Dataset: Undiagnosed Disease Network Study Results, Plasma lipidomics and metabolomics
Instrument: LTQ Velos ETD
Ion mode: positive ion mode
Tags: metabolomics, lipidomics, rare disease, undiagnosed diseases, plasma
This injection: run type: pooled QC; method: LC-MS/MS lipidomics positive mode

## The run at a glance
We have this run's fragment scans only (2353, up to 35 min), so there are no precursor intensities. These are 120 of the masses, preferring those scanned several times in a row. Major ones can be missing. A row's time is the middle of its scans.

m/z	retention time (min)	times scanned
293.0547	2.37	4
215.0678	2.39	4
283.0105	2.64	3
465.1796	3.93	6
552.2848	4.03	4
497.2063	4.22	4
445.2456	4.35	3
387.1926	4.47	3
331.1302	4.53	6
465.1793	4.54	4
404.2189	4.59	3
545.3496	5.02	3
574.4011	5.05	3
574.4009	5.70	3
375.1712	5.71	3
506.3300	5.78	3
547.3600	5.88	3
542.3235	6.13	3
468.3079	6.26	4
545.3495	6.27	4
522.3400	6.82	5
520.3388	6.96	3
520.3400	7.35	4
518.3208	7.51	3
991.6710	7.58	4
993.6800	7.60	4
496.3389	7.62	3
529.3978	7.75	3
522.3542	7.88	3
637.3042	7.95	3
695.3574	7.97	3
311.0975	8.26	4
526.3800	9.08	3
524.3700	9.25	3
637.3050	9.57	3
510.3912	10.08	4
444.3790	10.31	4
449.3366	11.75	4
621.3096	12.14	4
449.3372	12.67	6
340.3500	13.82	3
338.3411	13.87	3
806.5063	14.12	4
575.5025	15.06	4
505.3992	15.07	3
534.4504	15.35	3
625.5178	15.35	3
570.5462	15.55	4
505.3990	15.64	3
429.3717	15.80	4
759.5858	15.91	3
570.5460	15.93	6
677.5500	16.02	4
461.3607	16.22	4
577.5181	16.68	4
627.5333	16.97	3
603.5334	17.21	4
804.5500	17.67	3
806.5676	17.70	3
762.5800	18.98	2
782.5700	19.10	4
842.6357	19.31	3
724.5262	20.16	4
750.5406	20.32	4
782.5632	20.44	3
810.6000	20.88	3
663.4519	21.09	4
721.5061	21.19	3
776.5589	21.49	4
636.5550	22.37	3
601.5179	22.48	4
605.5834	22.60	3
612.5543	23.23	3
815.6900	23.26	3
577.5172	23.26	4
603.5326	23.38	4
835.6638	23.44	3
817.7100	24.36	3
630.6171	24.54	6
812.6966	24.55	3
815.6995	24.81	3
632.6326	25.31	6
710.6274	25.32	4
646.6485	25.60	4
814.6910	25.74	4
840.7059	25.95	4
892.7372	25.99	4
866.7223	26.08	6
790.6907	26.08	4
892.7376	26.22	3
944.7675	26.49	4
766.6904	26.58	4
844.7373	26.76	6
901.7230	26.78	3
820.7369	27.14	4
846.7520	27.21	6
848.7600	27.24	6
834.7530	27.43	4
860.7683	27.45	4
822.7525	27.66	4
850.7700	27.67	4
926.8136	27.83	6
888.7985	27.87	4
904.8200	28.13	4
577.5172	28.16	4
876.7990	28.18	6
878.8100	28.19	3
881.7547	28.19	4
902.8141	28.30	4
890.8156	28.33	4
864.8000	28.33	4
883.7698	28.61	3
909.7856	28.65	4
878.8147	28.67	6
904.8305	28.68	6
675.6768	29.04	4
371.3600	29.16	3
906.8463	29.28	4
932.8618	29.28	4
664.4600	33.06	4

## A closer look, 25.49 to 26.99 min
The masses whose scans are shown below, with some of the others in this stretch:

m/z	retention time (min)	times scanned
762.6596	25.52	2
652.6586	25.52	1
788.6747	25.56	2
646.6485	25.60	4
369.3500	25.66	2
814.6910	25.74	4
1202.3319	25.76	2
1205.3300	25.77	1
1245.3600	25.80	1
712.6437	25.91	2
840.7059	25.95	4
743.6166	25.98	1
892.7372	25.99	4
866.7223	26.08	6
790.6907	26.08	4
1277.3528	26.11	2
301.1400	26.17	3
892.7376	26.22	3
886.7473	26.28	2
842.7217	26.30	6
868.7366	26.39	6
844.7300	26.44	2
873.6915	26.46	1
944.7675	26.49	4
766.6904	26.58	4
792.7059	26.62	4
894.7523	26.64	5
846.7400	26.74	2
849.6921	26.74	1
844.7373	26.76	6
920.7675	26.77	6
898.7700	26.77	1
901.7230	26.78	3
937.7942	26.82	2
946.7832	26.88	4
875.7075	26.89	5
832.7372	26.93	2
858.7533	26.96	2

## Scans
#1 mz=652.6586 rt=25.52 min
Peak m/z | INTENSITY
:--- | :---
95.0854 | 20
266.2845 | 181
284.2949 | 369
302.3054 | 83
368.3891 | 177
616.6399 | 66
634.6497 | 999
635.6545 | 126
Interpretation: C42H85NO3, seen as [M+H]+: Cer 42:0;O2. Only the total of carbons and double bonds is known. Class: ceramide.

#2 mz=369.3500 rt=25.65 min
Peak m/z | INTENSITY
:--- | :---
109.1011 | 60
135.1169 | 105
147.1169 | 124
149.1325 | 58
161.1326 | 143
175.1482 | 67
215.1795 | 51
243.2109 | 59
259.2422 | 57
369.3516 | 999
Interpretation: Composition C27H45+; not identified further. (p = 1.00) Class: Steroids and steroid derivatives.

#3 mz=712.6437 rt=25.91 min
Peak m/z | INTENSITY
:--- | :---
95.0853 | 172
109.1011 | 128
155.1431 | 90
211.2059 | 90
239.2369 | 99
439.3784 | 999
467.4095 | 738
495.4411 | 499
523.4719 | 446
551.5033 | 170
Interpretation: Level 3: TG 40:0 | C43H82O6 | [M+NH4]+. Only the total of carbons and double bonds is known.

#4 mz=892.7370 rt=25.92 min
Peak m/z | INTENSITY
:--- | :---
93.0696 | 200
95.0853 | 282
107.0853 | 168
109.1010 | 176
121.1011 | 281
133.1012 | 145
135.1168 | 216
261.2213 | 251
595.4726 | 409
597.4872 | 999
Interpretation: [M+NH4]+ of TG 54:8, C57H94O6 (rule-based lipid annotation).

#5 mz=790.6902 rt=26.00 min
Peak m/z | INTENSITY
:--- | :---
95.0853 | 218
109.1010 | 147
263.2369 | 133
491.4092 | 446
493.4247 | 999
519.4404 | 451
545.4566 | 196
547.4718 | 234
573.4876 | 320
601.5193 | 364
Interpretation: Lipid: TG 46:3 (C49H88O6, [M+NH4]+). Only the total of carbons and double bonds is known.

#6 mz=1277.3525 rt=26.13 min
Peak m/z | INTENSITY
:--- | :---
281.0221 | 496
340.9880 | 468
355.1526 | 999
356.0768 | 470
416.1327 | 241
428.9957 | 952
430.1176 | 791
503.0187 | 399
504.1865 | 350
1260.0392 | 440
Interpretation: Reads as siloxane background ion. This scan alone may not settle the call. (p = 0.93)

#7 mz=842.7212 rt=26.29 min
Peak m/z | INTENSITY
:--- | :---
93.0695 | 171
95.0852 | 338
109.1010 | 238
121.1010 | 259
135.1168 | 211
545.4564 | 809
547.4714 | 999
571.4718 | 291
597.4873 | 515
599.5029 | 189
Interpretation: triacylglycerol; TG 50:5; C53H92O6; [M+NH4]+. Only the total of carbons and double bonds is known.

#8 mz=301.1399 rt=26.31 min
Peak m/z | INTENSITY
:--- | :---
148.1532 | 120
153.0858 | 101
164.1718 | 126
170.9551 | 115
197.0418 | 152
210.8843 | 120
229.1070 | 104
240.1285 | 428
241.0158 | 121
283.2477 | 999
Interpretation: Tentative composition C16H22NaO4+. This scan alone may not settle the call.

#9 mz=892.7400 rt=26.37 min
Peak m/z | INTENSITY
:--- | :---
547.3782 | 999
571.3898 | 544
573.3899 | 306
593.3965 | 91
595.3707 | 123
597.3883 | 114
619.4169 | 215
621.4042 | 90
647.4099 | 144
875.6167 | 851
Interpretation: Tentative composition C57H98NO6+. This scan alone may not settle the call. Much of the strong signal is not assigned to this ion.

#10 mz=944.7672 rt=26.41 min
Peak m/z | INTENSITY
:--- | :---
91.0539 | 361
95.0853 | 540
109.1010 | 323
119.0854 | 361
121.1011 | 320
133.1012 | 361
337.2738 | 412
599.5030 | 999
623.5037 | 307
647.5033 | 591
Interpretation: Lipid: TG 58:10 (C61H98O6, [M+NH4]+). Only the total of carbons and double bonds is known.

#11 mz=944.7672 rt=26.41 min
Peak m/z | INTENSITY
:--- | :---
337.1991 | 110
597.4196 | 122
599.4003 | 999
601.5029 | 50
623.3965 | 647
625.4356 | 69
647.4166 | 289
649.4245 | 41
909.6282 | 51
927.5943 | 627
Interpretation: Tentative composition C61H102NO6+. Much of the strong signal is not assigned to this ion.

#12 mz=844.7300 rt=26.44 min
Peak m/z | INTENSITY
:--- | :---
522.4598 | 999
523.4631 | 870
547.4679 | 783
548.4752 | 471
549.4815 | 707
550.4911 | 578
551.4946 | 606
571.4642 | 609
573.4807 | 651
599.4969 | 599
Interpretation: Composition C53H96NO6+; not identified further. The selected precursor is its M+2 isotope peak.

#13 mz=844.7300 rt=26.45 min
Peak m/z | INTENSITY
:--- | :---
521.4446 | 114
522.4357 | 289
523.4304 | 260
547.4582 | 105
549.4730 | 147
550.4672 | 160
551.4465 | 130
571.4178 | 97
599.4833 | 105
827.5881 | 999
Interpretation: Tentative composition C53H96NO6+. The selected precursor is its M+2 isotope peak.

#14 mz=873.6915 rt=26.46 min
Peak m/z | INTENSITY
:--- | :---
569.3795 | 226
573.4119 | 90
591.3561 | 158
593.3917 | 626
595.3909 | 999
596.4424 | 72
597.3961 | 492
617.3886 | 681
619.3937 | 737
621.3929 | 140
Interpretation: Tentative composition C55H94NaO6+. This scan alone may not settle the call.

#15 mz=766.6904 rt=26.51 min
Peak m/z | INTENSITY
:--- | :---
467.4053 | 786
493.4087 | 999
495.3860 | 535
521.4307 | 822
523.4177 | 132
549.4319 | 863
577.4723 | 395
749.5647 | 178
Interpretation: Tentative composition C47H92NO6+. Much of the strong signal is not assigned to this ion.

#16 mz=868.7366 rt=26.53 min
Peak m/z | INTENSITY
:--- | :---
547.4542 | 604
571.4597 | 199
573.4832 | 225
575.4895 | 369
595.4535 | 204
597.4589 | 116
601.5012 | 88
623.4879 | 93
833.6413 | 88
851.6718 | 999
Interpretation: Composition C55H98NO6+; not identified further.

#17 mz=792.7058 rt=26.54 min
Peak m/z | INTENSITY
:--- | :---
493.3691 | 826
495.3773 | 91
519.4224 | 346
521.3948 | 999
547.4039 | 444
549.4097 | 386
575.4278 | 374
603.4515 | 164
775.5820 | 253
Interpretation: Composition C49H94NO6+; not identified further. This scan alone may not settle the call. Much of the strong signal is not assigned to this ion.

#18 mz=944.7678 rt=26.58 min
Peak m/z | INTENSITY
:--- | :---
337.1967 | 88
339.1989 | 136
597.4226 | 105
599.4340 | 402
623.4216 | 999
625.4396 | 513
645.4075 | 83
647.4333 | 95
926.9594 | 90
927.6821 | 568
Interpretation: Tentative composition C61H102NO6+.

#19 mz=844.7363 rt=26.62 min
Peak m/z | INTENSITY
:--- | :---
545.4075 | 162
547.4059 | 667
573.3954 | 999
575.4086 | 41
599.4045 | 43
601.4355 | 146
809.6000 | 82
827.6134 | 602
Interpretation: Composition C53H98NO6+; not identified further. This scan alone may not settle the call. Much of the strong signal is not assigned to this ion.

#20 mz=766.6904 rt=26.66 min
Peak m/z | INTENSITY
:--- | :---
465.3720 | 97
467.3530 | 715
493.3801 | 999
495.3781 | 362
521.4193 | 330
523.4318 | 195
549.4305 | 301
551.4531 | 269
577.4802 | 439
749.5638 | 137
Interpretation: Composition C47H92NO6+; not identified further. This scan alone may not settle the call. Much of the strong signal is not assigned to this ion.

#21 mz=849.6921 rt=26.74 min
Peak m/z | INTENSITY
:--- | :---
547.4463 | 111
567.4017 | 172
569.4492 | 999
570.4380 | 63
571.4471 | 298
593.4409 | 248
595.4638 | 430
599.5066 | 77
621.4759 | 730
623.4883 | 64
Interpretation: Composition C53H94NaO6+; not identified further.

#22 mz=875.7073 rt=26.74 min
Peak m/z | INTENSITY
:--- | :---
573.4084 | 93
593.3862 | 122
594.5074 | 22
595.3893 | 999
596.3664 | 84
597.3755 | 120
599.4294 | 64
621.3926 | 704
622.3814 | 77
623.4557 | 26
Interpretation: Composition C55H96NaO6+; not identified further. This scan alone may not settle the call. Much of the strong signal is not assigned to this ion.

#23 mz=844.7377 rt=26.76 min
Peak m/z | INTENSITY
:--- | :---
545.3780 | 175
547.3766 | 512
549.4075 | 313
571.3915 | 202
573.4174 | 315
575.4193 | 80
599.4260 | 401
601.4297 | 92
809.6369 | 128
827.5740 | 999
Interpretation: Tentative composition C53H98NO6+. Much of the strong signal is not assigned to this ion.

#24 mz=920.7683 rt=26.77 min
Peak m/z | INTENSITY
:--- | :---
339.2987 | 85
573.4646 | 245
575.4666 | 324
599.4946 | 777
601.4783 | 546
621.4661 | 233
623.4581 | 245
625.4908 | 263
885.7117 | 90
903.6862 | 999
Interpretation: Tentative composition C59H102NO6+.

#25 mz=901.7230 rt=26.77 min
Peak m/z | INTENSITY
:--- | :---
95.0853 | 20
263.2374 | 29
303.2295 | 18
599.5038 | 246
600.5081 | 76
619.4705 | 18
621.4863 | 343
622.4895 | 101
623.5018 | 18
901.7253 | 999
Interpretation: Tentative composition C57H98NaO6+.

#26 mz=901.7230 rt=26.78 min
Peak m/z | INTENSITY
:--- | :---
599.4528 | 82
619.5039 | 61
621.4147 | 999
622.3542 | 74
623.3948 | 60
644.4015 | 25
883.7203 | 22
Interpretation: Tentative composition C57H98NaO6+.

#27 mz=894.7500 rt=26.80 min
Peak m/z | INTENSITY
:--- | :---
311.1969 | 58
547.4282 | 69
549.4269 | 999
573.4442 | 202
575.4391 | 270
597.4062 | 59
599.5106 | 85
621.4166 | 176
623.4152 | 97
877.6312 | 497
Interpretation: Composition C57H100NO6+; not identified further. This scan alone may not settle the call.

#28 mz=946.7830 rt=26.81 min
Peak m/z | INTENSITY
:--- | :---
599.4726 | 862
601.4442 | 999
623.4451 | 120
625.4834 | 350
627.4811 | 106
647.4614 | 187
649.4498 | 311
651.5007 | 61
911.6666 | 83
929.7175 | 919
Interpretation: Tentative composition C61H104NO6+.

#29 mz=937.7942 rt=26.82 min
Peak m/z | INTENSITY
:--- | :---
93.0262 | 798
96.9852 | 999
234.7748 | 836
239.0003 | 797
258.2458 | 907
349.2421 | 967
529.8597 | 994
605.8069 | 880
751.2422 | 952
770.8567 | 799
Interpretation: Tentative composition C59H105N2O6+. Another ion of the same compound would help confirm this.

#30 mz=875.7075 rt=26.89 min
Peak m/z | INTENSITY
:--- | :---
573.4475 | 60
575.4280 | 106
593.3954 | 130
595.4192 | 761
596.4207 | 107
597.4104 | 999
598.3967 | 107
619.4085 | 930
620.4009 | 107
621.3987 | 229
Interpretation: Composition C55H96NaO6+; not identified further. This scan alone may not settle the call.

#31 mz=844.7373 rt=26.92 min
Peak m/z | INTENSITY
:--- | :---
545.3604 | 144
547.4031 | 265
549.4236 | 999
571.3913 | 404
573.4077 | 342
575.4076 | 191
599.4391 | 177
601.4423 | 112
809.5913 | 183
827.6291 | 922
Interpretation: Tentative composition C53H98NO6+. This scan alone may not settle the call. Much of the strong signal is not assigned to this ion.

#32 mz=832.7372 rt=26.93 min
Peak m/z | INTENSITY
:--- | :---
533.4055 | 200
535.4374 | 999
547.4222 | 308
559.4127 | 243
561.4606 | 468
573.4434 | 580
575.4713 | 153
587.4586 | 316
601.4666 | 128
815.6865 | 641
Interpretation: Tentative composition C52H98NO6+. This scan alone may not settle the call. Much of the strong signal is not assigned to this ion.

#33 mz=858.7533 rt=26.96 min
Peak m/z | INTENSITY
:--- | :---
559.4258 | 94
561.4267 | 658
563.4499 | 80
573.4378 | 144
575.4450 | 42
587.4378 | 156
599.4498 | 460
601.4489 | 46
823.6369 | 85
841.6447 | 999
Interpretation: Composition C54H100NO6+; not identified further. This scan alone may not settle the call. Much of the strong signal is not assigned to this ion.

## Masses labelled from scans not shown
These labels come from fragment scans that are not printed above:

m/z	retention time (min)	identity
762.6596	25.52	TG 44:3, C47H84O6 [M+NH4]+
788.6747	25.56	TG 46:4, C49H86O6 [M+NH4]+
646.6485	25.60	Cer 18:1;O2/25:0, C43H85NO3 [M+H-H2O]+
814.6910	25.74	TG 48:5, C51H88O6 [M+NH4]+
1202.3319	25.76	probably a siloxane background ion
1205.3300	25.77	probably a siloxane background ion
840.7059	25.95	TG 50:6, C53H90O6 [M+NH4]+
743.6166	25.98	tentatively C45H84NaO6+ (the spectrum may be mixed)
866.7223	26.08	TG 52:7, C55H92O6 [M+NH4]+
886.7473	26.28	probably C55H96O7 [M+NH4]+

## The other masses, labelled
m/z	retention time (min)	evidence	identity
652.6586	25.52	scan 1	putatively Cer 42:0;O2, C42H85NO3 [M+H]+
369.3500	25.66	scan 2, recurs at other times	C27H45+ (perhaps background, or a peak's tail)
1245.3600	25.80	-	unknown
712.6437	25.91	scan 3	TG 40:0, C43H82O6 [M+NH4]+
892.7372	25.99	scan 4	TG 54:8, C57H94O6 [M+NH4]+
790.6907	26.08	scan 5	TG 46:3, C49H88O6 [M+NH4]+
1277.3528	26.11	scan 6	probably a siloxane background ion
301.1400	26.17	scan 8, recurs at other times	tentatively C16H22NaO4+ (perhaps background, or a peak's tail)
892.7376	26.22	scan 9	tentatively C57H98NO6+ (the spectrum may be mixed)
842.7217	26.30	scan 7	TG 50:5, C53H92O6 [M+NH4]+
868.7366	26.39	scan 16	probably C55H98NO6+
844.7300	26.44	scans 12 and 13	perhaps an isotope peak of C53H96NO6+
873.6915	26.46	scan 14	tentatively C55H94NaO6+
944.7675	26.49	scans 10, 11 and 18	TG 58:10, C61H98O6 [M+NH4]+
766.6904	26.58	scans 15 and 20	tentatively C47H92NO6+ (the spectrum may be mixed)
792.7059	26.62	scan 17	probably C49H94NO6+ (the spectrum may be mixed)
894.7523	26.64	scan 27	probably C57H100NO6+
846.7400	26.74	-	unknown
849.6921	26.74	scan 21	probably C53H94NaO6+
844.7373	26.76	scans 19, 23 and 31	probably C53H98NO6+ (the spectrum may be mixed)
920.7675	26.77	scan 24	tentatively C59H102NO6+
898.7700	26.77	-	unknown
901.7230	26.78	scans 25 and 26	tentatively C57H98NaO6+
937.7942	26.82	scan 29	tentatively C59H105N2O6+
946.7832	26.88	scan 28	tentatively C61H104NO6+
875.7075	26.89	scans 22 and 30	probably C55H96NaO6+ (the spectrum may be mixed)
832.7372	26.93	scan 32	tentatively C52H98NO6+ (the spectrum may be mixed)
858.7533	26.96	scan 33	probably C54H100NO6+ (the spectrum may be mixed)